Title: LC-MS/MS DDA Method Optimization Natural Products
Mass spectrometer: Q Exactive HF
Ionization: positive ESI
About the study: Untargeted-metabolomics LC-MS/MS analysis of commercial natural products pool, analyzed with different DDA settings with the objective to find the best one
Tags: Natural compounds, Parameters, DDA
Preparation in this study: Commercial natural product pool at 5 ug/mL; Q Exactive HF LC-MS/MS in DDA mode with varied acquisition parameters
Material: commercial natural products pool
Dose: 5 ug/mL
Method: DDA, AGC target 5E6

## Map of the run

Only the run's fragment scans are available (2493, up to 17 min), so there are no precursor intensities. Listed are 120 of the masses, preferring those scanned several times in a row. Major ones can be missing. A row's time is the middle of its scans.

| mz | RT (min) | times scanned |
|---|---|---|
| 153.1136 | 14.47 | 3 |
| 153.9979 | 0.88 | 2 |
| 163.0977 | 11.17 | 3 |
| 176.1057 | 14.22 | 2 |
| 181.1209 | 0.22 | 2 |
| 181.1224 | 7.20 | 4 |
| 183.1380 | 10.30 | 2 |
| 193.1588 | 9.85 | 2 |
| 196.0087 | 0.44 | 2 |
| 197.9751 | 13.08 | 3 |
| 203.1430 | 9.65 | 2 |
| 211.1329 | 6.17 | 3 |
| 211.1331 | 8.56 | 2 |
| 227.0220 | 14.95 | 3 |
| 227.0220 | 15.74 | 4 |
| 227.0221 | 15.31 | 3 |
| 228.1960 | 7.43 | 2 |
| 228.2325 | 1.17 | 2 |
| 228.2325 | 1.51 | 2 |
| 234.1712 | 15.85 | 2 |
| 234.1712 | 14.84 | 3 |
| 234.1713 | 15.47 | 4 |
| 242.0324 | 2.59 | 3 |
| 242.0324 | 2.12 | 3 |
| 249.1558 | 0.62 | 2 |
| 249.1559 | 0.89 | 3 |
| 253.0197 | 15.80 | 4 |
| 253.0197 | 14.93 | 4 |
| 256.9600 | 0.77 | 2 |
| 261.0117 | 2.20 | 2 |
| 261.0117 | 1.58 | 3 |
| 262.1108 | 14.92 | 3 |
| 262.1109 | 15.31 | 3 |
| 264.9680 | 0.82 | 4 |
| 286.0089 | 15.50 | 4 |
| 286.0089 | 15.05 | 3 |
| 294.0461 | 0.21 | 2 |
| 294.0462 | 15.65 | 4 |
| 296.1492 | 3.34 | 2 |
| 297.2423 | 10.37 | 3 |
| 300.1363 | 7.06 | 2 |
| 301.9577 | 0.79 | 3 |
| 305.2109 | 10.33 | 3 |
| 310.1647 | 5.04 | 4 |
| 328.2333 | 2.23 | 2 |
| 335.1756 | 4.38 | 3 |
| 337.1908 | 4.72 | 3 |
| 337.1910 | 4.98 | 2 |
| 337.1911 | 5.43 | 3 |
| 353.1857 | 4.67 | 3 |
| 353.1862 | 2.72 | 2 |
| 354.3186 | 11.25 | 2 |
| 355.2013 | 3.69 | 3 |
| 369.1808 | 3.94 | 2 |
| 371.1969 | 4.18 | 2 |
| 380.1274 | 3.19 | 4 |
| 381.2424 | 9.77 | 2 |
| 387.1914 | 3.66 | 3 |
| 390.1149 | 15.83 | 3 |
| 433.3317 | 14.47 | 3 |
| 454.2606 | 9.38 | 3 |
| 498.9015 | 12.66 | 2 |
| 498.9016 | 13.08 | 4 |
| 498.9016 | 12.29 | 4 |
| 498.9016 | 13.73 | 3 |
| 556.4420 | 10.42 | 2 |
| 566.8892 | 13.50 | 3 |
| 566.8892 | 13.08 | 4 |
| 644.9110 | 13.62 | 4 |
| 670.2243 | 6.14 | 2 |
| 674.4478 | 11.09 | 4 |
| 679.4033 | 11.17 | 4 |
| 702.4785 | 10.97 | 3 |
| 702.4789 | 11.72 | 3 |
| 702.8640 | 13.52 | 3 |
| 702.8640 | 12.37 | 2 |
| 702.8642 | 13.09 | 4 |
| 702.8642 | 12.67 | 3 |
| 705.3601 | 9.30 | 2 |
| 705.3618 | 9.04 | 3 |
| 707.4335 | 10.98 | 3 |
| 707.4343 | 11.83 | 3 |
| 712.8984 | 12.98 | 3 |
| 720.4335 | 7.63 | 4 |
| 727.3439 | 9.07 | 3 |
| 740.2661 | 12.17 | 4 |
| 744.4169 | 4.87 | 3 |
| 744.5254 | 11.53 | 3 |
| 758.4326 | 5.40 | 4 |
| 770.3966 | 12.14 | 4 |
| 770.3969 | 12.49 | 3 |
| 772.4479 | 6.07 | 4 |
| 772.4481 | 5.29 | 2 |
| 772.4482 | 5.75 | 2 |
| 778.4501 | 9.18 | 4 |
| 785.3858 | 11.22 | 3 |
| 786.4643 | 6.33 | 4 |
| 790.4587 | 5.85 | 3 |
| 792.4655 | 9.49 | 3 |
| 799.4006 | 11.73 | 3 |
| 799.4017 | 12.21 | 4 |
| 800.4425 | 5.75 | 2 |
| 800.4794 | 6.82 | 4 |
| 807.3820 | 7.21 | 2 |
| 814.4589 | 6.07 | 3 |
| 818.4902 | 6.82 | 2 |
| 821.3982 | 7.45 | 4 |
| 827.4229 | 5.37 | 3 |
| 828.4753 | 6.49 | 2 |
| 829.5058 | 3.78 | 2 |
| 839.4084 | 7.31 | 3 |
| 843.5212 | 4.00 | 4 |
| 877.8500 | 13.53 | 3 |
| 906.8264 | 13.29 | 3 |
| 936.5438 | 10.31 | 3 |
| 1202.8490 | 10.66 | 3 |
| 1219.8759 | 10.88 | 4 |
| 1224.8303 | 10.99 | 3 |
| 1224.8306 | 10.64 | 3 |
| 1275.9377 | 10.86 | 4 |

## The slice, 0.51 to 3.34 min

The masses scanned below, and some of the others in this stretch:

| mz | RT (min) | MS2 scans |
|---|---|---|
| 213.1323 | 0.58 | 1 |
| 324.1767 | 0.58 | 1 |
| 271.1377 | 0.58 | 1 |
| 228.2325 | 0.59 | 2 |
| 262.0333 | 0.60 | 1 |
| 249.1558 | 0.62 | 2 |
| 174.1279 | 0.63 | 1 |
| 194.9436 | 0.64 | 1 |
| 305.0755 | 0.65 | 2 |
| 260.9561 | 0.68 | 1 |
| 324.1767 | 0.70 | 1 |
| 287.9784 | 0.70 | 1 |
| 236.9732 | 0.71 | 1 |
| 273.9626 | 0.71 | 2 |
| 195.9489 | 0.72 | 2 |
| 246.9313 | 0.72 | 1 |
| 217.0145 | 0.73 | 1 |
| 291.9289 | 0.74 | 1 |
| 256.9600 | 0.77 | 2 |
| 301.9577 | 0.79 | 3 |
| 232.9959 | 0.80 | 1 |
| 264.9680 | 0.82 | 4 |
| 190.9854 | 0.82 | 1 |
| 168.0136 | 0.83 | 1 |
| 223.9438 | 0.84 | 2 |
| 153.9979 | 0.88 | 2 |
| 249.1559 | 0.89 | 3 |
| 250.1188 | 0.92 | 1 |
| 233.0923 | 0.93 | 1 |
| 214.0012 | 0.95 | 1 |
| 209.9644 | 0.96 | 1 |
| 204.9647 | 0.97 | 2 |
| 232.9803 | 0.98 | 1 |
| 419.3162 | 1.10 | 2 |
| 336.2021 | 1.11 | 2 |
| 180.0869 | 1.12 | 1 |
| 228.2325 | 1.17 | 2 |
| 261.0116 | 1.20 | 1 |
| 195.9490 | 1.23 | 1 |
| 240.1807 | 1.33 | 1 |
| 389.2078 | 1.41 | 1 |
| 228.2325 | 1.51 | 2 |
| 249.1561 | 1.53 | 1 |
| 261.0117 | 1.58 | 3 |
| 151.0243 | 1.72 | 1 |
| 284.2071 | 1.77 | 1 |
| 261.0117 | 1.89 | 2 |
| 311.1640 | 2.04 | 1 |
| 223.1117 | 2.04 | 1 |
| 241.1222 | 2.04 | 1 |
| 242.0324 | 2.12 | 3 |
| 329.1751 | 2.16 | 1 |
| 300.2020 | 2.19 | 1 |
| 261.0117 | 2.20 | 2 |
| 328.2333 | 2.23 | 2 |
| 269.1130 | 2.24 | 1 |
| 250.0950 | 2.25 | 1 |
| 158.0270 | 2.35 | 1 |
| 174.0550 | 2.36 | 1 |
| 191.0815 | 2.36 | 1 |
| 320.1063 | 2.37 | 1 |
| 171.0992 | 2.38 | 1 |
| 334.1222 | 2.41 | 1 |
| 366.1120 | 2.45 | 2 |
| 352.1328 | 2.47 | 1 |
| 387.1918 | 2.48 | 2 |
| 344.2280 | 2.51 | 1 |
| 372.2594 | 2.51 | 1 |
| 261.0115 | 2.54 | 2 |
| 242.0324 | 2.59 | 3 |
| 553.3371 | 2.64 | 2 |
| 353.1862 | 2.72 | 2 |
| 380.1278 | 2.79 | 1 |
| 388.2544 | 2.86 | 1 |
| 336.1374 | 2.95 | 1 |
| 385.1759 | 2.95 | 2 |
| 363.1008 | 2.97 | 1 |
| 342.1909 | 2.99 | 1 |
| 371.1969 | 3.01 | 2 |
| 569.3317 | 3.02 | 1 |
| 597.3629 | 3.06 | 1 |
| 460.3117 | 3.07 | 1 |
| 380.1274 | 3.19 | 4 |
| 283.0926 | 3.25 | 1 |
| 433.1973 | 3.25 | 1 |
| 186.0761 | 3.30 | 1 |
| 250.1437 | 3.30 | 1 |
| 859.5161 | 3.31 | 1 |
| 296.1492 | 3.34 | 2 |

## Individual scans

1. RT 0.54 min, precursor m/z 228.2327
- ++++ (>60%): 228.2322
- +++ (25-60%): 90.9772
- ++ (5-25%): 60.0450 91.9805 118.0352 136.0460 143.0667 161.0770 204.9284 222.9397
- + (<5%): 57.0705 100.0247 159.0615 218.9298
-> Tentative composition C14H30NO+. A better scan would help confirm this.

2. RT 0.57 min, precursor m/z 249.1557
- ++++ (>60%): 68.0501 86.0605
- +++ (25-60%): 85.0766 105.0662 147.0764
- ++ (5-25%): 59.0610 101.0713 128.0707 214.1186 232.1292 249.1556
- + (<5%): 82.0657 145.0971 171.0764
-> Fragments: 105.0662 C3H9N2O2+, 86.0605 C4H8NO+, 68.0501 C4H6N+. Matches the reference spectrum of Negamycin. Formula C9H20N4O4, ion [M+H]+, structure CN(CC(=O)O)NC(=O)CC(N)CC(O)CN. Regioisomers cannot be ruled out by MS2.

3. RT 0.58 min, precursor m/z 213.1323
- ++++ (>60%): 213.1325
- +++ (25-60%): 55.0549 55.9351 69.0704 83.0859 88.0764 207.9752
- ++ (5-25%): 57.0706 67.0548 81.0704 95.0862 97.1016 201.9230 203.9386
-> The ion is C7H18N4NaO2+. Another ion of the same compound would help confirm this. Confidence 0.92.

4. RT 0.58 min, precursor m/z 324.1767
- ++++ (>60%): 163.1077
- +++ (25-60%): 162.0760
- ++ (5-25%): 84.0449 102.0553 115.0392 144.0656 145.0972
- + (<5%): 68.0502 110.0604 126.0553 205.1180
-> Fragments: 163.1077 C6H15N2O3+, 162.0760 C6H12NO4+. C12H26N3O7+; most likely C12H25N3O7 as [M+H]+. No structure assigned. Confidence 0.99. Likely class: Organooxygen compounds.
Ranked candidates for C12H25N3O7 [M+H]+:
4-O-(6-Amino-6-deoxy-glucopyranosyl)-2-deoxy-streptamine, NCC1OC(OC2C(N)CC(N)C(O)C2O)C(O)C(O)C1O (27%)
Paromamine, NC1CC(N)C(OC2OC(CO)C(O)C(O)C2N)C(O)C1O (21%)
Tobramycin, fragment AB or degraded, NC1CC(N)C(OC2OC(CO)C(O)C(N)C2O)C(O)C1O (10%)
something else (42%)

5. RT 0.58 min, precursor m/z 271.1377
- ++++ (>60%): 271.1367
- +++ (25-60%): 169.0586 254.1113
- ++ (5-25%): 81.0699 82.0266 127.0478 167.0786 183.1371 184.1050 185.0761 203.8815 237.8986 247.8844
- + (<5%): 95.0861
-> Elutes with scan 2, and the two masses fit one molecule, C9H20N4O4, as [M+H]+ there and [M+Na]+ here. Mass differences fit NH3 to 254.1113. Assigned ions: 254.1113 C9H17N3NaO4+, 184.1050 C6H15N3NaO2+, 169.0586 C5H10N2NaO3+, 82.0266 C2H5NNaO+. Likely Negamycin, CN(CC(=O)O)NC(=O)CC(N)CC(O)CN (C9H20N4O4, [M+Na]+). Confidence 0.72.
Ranked candidates for C9H20N4O4 [M+Na]+:
Negamycin, CN(CC(=O)O)NC(=O)CC(N)CC(O)CN (72%)
something else (28%)

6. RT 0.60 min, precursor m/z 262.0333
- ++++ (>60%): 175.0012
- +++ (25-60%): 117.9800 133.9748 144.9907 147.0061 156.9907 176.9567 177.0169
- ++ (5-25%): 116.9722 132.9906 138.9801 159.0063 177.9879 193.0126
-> Mass differences fit C5H7NO3 to 132.9906. No confident formula. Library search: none.

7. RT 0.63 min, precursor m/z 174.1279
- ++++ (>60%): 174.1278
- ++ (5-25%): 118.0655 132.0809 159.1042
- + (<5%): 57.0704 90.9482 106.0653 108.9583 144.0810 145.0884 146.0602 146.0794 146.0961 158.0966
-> Mass differences fit C3H6 to 132.0809, C4H8 to 118.0655. Peaks explained: 132.0809 C9H10N+, 118.0655 C8H8N+. [M+H]+ of C12H15N; probably 2,2,4-Trimethyl-1,2-dihydroquinoline, CC1=CC(C)(C)Nc2ccccc21 or a near isomer. Confidence 0.70. Likely class: Quinolines and derivatives.
Ranked candidates for C12H15N [M+H]+:
2,2,4-Trimethyl-1,2-dihydroquinoline, CC1=CC(C)(C)Nc2ccccc21 (42%)
something else (58%)

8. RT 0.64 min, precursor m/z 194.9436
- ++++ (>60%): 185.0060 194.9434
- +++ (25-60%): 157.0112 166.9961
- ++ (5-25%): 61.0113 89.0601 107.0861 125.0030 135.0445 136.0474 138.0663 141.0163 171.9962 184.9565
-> No confident formula. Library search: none.

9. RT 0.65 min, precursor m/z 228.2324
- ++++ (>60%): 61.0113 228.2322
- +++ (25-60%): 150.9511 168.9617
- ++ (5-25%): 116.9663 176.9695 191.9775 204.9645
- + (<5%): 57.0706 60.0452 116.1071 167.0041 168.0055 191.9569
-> Tentative composition C14H30NO+. A better scan would help confirm this. Much of the strong signal is not assigned to this ion.

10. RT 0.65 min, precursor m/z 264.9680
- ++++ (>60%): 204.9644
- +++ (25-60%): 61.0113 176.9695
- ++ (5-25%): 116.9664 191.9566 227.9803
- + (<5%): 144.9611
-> Likely inorganic or metal-containing ion. Confidence 0.80.

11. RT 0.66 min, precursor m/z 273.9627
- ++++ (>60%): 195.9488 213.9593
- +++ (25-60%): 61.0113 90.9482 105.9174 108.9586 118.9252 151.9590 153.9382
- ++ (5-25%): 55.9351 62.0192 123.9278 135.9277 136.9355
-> Likely inorganic or metal-containing ion. Confidence 0.80.

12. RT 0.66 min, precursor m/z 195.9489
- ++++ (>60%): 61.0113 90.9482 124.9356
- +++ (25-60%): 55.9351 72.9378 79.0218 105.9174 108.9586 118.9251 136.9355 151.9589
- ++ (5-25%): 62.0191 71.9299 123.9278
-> Likely inorganic or metal-containing ion. Confidence 0.80.

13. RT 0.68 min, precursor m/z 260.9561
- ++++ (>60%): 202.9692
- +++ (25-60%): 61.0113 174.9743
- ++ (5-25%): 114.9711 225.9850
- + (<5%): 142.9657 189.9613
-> Likely inorganic or metal-containing ion. Confidence 0.80.

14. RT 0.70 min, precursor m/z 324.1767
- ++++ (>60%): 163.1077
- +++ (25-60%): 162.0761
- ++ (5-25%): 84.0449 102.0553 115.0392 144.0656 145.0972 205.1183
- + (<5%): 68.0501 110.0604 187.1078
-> Assigned product ions: 163.1077 C6H15N2O3+, 162.0761 C6H12NO4+, 144.0656 C6H10NO3+, 102.0553 C4H8NO2+. C12H26N3O7+; most likely C12H25N3O7 as [M+H]+. No structure assigned. Confidence 0.99.
Ranked candidates for C12H25N3O7 [M+H]+:
4-O-(6-Amino-6-deoxy-glucopyranosyl)-2-deoxy-streptamine, NCC1OC(OC2C(N)CC(N)C(O)C2O)C(O)C(O)C1O (27%)
Paromamine, NC1CC(N)C(OC2OC(CO)C(O)C(O)C2N)C(O)C1O (21%)
Tobramycin, fragment AB or degraded, NC1CC(N)C(OC2OC(CO)C(O)C(N)C2O)C(O)C1O (10%)
something else (42%)

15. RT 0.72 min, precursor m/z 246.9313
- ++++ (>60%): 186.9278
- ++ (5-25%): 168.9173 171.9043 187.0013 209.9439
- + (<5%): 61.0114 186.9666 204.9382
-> Likely inorganic or metal-containing ion. Confidence 0.80.

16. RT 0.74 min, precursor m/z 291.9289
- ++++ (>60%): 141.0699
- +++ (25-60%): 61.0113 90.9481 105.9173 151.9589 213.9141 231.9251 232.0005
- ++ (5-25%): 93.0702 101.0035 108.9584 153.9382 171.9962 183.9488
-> Likely inorganic or metal-containing ion. Confidence 0.80.

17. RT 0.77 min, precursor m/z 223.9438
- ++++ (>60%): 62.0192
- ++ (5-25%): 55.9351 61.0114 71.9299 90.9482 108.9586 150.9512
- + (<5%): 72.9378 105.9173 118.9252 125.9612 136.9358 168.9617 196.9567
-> Likely inorganic or metal-containing ion. Confidence 0.80.

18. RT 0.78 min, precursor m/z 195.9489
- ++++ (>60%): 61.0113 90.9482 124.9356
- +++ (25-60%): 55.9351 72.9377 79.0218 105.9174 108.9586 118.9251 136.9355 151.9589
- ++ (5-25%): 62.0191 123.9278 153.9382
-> Likely inorganic or metal-containing ion. Confidence 0.80.

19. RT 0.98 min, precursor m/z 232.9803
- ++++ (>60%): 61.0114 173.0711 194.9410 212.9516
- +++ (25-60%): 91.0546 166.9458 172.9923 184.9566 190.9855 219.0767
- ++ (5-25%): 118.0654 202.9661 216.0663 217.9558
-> No confident formula. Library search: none.

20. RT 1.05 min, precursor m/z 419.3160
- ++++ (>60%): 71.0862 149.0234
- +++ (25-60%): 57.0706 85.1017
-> Fragment formulas: 149.0234 C8H5O3+, 85.1017 C6H13+, 71.0862 C5H11+. The ion is C26H43O4+. Confidence 1.00. Likely class: Benzene and substituted derivatives.

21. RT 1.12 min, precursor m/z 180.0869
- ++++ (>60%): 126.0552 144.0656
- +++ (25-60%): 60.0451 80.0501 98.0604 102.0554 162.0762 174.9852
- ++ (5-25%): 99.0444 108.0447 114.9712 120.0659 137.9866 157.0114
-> C6H14NO5+; most likely C6H13NO5 as [M+H]+. No structure assigned. Confidence 0.98.
Ranked candidates for C6H13NO5 [M+H]+:
azepane-2,3,4,5,6-pentol, OC1CNC(O)C(O)C(O)C1O (6%)
Nojirimycin, OCC1NC(O)C(O)C(O)C1O (4%)
5-[(1S)-1,2-dihydroxyethyl]pyrrolidine-2,3,4-triol, OCC(O)C1NC(O)C(O)C1O (4%)
something else (86%)

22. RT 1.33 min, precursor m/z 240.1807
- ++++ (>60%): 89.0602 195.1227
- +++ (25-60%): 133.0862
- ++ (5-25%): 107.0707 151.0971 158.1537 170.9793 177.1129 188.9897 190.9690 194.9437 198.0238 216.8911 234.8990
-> Mass differences fit C2H7N to 195.1227. Assigned ions: 195.1227 C8H19O5+, 158.1537 C9H20NO+, 89.0602 C4H9O2+. Tentatively 3,6,9,12-Tetraoxatetradecan-1-ol, CCOCCOCCOCCOCCO (C10H22O5, [M+NH4]+). Confidence 0.70.
Ranked candidates for C10H22O5 [M+NH4]+:
3,6,9,12-Tetraoxatetradecan-1-ol, CCOCCOCCOCCOCCO (70%)
something else (30%)

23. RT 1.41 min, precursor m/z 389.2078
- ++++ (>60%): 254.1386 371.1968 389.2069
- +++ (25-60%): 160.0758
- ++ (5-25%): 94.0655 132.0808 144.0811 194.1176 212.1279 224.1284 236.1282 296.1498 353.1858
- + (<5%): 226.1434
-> Fragment formulas: 371.1968 C21H27N2O4+, 254.1386 C13H20NO4+. C21H29N2O5+; most likely C21H28N2O5 as [M+H]+. No structure assigned. Confidence 0.98.
Ranked candidates for C21H28N2O5 [M+H]+:
COC(=O)C1C(O)CCC2CN3CC(O)C4(Nc5ccccc5C4O)C3CC21 (in silico) (13%)
CCC1CN(CCC(=O)c2ccccc2N)C(=O)CC1C(=COC)C(=O)OC (5%)
something else (82%)

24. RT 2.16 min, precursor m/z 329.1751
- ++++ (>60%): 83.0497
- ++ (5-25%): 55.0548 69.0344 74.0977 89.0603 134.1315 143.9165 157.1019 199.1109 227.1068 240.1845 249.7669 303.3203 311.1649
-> The ion is C20H25O4+. Confidence 0.99. Likely class: Prenol lipids.

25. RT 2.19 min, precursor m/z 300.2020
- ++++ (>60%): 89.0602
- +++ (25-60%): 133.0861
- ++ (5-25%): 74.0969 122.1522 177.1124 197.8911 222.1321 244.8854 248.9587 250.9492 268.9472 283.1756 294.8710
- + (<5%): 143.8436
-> The ion is C12H30NO7+. Another ion of the same compound would help confirm this. Confidence 0.94.

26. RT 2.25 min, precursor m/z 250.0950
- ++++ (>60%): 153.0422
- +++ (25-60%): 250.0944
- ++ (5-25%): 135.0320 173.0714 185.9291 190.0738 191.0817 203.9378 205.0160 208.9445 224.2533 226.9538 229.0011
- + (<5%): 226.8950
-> Likely calcium adduct ion: CaC6H18N4O4+. Confidence 0.62.

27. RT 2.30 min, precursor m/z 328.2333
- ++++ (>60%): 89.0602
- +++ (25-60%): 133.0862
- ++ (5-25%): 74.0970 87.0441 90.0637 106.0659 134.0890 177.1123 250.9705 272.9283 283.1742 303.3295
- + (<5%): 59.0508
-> Assigned ions: 177.1123 C8H17O4+, 133.0862 C6H13O3+, 89.0602 C4H9O2+, 87.0441 C4H7O2+. C14H34NO7+; most likely C14H30O7 as [M+NH4]+. No structure assigned. Confidence 0.91. Likely class: Organooxygen compounds.
Ranked candidates for C14H30O7 [M+NH4]+:
CCOCCOCCOCCOCCOCCOCCO (48%)
CCC(O)COCCOCCOCCOCCOCCO (3%)
something else (49%)

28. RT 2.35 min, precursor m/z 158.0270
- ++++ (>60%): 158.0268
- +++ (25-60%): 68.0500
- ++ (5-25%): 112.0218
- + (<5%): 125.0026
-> The ion is C6H8NO2S+. Confidence 1.00.

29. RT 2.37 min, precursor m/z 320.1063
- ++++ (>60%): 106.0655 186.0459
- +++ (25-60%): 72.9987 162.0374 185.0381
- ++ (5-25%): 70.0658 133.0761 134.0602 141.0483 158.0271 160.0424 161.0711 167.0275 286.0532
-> C15H18N3O3S+; most likely C15H17N3O3S as [M+H]+. No structure assigned. Confidence 0.88.

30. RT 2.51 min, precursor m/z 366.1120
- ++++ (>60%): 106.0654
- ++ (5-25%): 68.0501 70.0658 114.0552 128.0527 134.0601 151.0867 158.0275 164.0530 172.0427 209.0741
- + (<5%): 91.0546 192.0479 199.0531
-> C16H20N3O5S+; most likely C16H19N3O5S as [M+H]+. No structure assigned. Confidence 0.94. Likely class: Carboxylic acids and derivatives.
Ranked candidates for C16H19N3O5S [M+H]+:
CC1=C(C(=O)O)NC(C(NC(=O)C(N)c2ccccc2)C(=O)O)SC1 (24%)
CC1CSC2C(NC(=O)C(N)c3ccccc3)C(=O)N2C1(O)C(=O)O (4%)
something else (72%)

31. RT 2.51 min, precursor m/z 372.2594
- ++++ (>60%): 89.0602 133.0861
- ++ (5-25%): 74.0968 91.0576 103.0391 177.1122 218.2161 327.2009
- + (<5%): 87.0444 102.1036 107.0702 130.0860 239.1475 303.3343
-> C16H38NO8+; most likely C16H34O8 as [M+NH4]+. No structure assigned. Confidence 0.96. Likely class: Organooxygen compounds.

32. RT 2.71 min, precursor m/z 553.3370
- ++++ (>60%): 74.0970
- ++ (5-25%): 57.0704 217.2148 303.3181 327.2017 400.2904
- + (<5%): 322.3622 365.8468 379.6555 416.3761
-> Fragments with one fitting formula: 74.0970 C4H12N+, 57.0704 C4H9+. No confident formula. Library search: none.

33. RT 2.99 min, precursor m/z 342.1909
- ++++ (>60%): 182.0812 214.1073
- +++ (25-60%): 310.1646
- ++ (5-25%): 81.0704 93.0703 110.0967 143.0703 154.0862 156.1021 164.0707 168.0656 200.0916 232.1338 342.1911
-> The ion is C17H28NO6+. Confidence 1.00.

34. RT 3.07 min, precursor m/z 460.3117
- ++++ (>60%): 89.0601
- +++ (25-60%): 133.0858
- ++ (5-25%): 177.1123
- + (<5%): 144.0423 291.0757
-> Fragments: 177.1123 C8H17O4+, 133.0858 C6H13O3+, 89.0601 C4H9O2+. C20H46NO10+; most likely C20H42O10 as [M+NH4]+. No structure assigned. Confidence 0.98.
Ranked candidates for C20H42O10 [M+NH4]+:
OCCOCCOCCOCCOCCCCOCCOCCOCCOCCO (48%)
PEG-10EO, CCOCCOCCOCCOCCOCCOCCOCCOCCOCCO (8%)
something else (44%)

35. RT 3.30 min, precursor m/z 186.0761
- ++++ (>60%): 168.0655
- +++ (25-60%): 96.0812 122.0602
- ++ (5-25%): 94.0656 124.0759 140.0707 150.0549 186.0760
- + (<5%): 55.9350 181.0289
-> The ion is C8H12NO4+. Confidence 1.00.

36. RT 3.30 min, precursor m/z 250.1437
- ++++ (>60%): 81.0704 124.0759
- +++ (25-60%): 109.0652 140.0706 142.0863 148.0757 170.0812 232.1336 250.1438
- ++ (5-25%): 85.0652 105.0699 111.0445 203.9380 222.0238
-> Fragments: 170.0812 C8H12NO3+, 142.0863 C7H12NO2+, 124.0759 C7H10NO+, 81.0704 C6H9+. The ion is C14H20NO3+. Confidence 1.00.

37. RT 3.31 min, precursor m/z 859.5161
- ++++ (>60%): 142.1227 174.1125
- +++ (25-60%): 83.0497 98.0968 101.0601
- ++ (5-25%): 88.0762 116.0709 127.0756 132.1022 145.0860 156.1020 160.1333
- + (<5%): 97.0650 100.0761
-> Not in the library, but it fragments like Spiramycin (COC1C(O)CC(=O)OC(C)CC=CC=CC(OC2CCC(N(C)C)C(C)O2)C(C)CC(CC=O)C1OC1OC(C)C(OC2CC(C)(O)C(O)C(C)O2)C(N(C)C)C1O) offset by +15.9949 = +O. That gives C43H74N2O15 ([M+H]+). Probably an extra oxygen (hydroxylated or oxidized form); the site is not known. Treat the relationship as a lead only.

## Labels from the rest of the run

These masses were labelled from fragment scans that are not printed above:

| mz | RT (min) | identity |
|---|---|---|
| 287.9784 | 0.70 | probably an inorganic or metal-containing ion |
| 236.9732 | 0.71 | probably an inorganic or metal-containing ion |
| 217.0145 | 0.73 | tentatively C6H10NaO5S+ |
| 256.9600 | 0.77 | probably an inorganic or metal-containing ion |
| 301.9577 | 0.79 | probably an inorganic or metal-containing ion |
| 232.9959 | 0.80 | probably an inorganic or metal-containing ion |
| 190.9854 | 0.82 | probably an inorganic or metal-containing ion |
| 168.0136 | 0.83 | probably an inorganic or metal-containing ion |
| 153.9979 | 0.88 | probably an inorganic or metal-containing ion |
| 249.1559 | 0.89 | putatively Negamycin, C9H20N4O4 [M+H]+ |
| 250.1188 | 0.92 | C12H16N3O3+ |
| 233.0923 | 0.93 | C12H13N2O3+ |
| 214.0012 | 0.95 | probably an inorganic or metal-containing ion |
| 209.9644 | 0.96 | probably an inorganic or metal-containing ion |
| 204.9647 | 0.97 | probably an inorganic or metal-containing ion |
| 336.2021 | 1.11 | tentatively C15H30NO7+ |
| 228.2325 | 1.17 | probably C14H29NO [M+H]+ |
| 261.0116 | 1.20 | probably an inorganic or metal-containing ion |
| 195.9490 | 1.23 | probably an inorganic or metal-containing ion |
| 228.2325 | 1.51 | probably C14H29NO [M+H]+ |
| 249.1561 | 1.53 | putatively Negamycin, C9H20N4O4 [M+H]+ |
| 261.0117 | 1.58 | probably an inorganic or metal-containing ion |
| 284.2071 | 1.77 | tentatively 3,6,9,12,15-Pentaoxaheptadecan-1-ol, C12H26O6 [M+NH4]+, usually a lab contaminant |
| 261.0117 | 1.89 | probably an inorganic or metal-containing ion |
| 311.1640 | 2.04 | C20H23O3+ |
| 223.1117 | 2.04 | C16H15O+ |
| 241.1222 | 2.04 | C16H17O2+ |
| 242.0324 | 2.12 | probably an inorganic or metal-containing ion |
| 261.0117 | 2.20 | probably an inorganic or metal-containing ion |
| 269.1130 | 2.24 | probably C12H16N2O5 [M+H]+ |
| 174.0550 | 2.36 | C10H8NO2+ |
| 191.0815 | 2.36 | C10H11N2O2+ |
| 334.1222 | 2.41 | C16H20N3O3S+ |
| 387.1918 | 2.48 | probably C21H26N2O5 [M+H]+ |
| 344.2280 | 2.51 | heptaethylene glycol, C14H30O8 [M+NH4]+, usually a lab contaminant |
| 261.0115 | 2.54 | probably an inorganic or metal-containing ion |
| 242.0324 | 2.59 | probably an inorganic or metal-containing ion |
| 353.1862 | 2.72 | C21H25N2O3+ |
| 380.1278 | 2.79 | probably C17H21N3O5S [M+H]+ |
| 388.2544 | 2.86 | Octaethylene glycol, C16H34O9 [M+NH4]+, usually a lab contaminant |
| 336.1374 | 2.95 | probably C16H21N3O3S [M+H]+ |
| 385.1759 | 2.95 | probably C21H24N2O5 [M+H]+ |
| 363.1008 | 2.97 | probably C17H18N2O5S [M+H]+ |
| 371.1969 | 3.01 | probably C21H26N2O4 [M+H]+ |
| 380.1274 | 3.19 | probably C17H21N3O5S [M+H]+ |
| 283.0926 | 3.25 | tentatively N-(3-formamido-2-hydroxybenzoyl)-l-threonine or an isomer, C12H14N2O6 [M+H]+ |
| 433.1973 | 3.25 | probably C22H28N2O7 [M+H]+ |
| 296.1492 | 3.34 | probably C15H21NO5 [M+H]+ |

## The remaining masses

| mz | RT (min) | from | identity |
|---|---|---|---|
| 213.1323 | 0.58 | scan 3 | probably C7H18N4NaO2+ |
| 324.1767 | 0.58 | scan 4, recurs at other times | probably C12H25N3O7 [M+H]+ (perhaps background, or a peak's tail) |
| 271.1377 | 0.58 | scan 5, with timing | probably [M+Na]+ of the molecule that gives 249.1558 (putatively Negamycin) |
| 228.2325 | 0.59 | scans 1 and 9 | tentatively C14H30NO+ |
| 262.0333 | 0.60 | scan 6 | not assigned |
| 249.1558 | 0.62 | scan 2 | putatively Negamycin, C9H20N4O4 [M+H]+ |
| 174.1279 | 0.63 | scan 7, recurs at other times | likely 2,2,4-Trimethyl-1,2-dihydroquinoline or an isomer, C12H15N [M+H]+, usually a lab contaminant (perhaps background, or a peak's tail) |
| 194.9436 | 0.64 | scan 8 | not assigned |
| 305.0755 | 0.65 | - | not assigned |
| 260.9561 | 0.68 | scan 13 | probably an inorganic or metal-containing ion |
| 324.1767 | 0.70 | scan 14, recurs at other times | probably C12H25N3O7 [M+H]+ (perhaps background, or a peak's tail) |
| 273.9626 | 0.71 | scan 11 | probably an inorganic or metal-containing ion |
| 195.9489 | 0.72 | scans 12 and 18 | probably an inorganic or metal-containing ion |
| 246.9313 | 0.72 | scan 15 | probably an inorganic or metal-containing ion |
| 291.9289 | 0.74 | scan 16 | probably an inorganic or metal-containing ion |
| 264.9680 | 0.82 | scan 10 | probably an inorganic or metal-containing ion |
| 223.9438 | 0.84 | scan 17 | probably an inorganic or metal-containing ion |
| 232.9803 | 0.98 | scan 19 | not assigned |
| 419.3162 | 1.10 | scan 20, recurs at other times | C26H43O4+ (perhaps background, or a peak's tail) |
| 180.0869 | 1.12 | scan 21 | probably C6H13NO5 [M+H]+ |
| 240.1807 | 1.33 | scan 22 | tentatively 3,6,9,12-Tetraoxatetradecan-1-ol, C10H22O5 [M+NH4]+, usually a lab contaminant |
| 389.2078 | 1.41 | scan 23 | probably C21H28N2O5 [M+H]+ |
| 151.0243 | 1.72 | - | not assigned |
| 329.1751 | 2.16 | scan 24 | C20H25O4+ |
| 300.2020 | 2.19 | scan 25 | probably C12H30NO7+ |
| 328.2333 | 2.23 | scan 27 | probably C14H30O7 [M+NH4]+ |
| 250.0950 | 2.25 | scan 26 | probably a calcium adduct ion |
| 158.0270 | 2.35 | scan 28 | C6H8NO2S+ |
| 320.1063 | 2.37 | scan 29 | probably C15H17N3O3S [M+H]+ |
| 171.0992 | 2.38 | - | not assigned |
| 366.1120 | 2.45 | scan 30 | probably C16H19N3O5S [M+H]+ |
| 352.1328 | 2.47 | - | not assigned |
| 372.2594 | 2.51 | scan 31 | probably C16H34O8 [M+NH4]+ |
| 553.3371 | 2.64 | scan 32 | not assigned |
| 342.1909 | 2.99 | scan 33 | C17H28NO6+ |
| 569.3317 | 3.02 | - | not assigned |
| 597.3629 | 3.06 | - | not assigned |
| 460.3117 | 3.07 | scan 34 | probably C20H42O10 [M+NH4]+ |
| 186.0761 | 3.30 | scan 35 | C8H12NO4+ |
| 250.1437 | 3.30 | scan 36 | C14H20NO3+ |
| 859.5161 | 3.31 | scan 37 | probably C43H74N2O15 [M+H]+ |

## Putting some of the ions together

- At 0.62 min, 2 masses probably come from one molecule, putatively Negamycin (C9H20N4O4): 249.1558 [M+H]+ and 271.1377 [M+Na]+.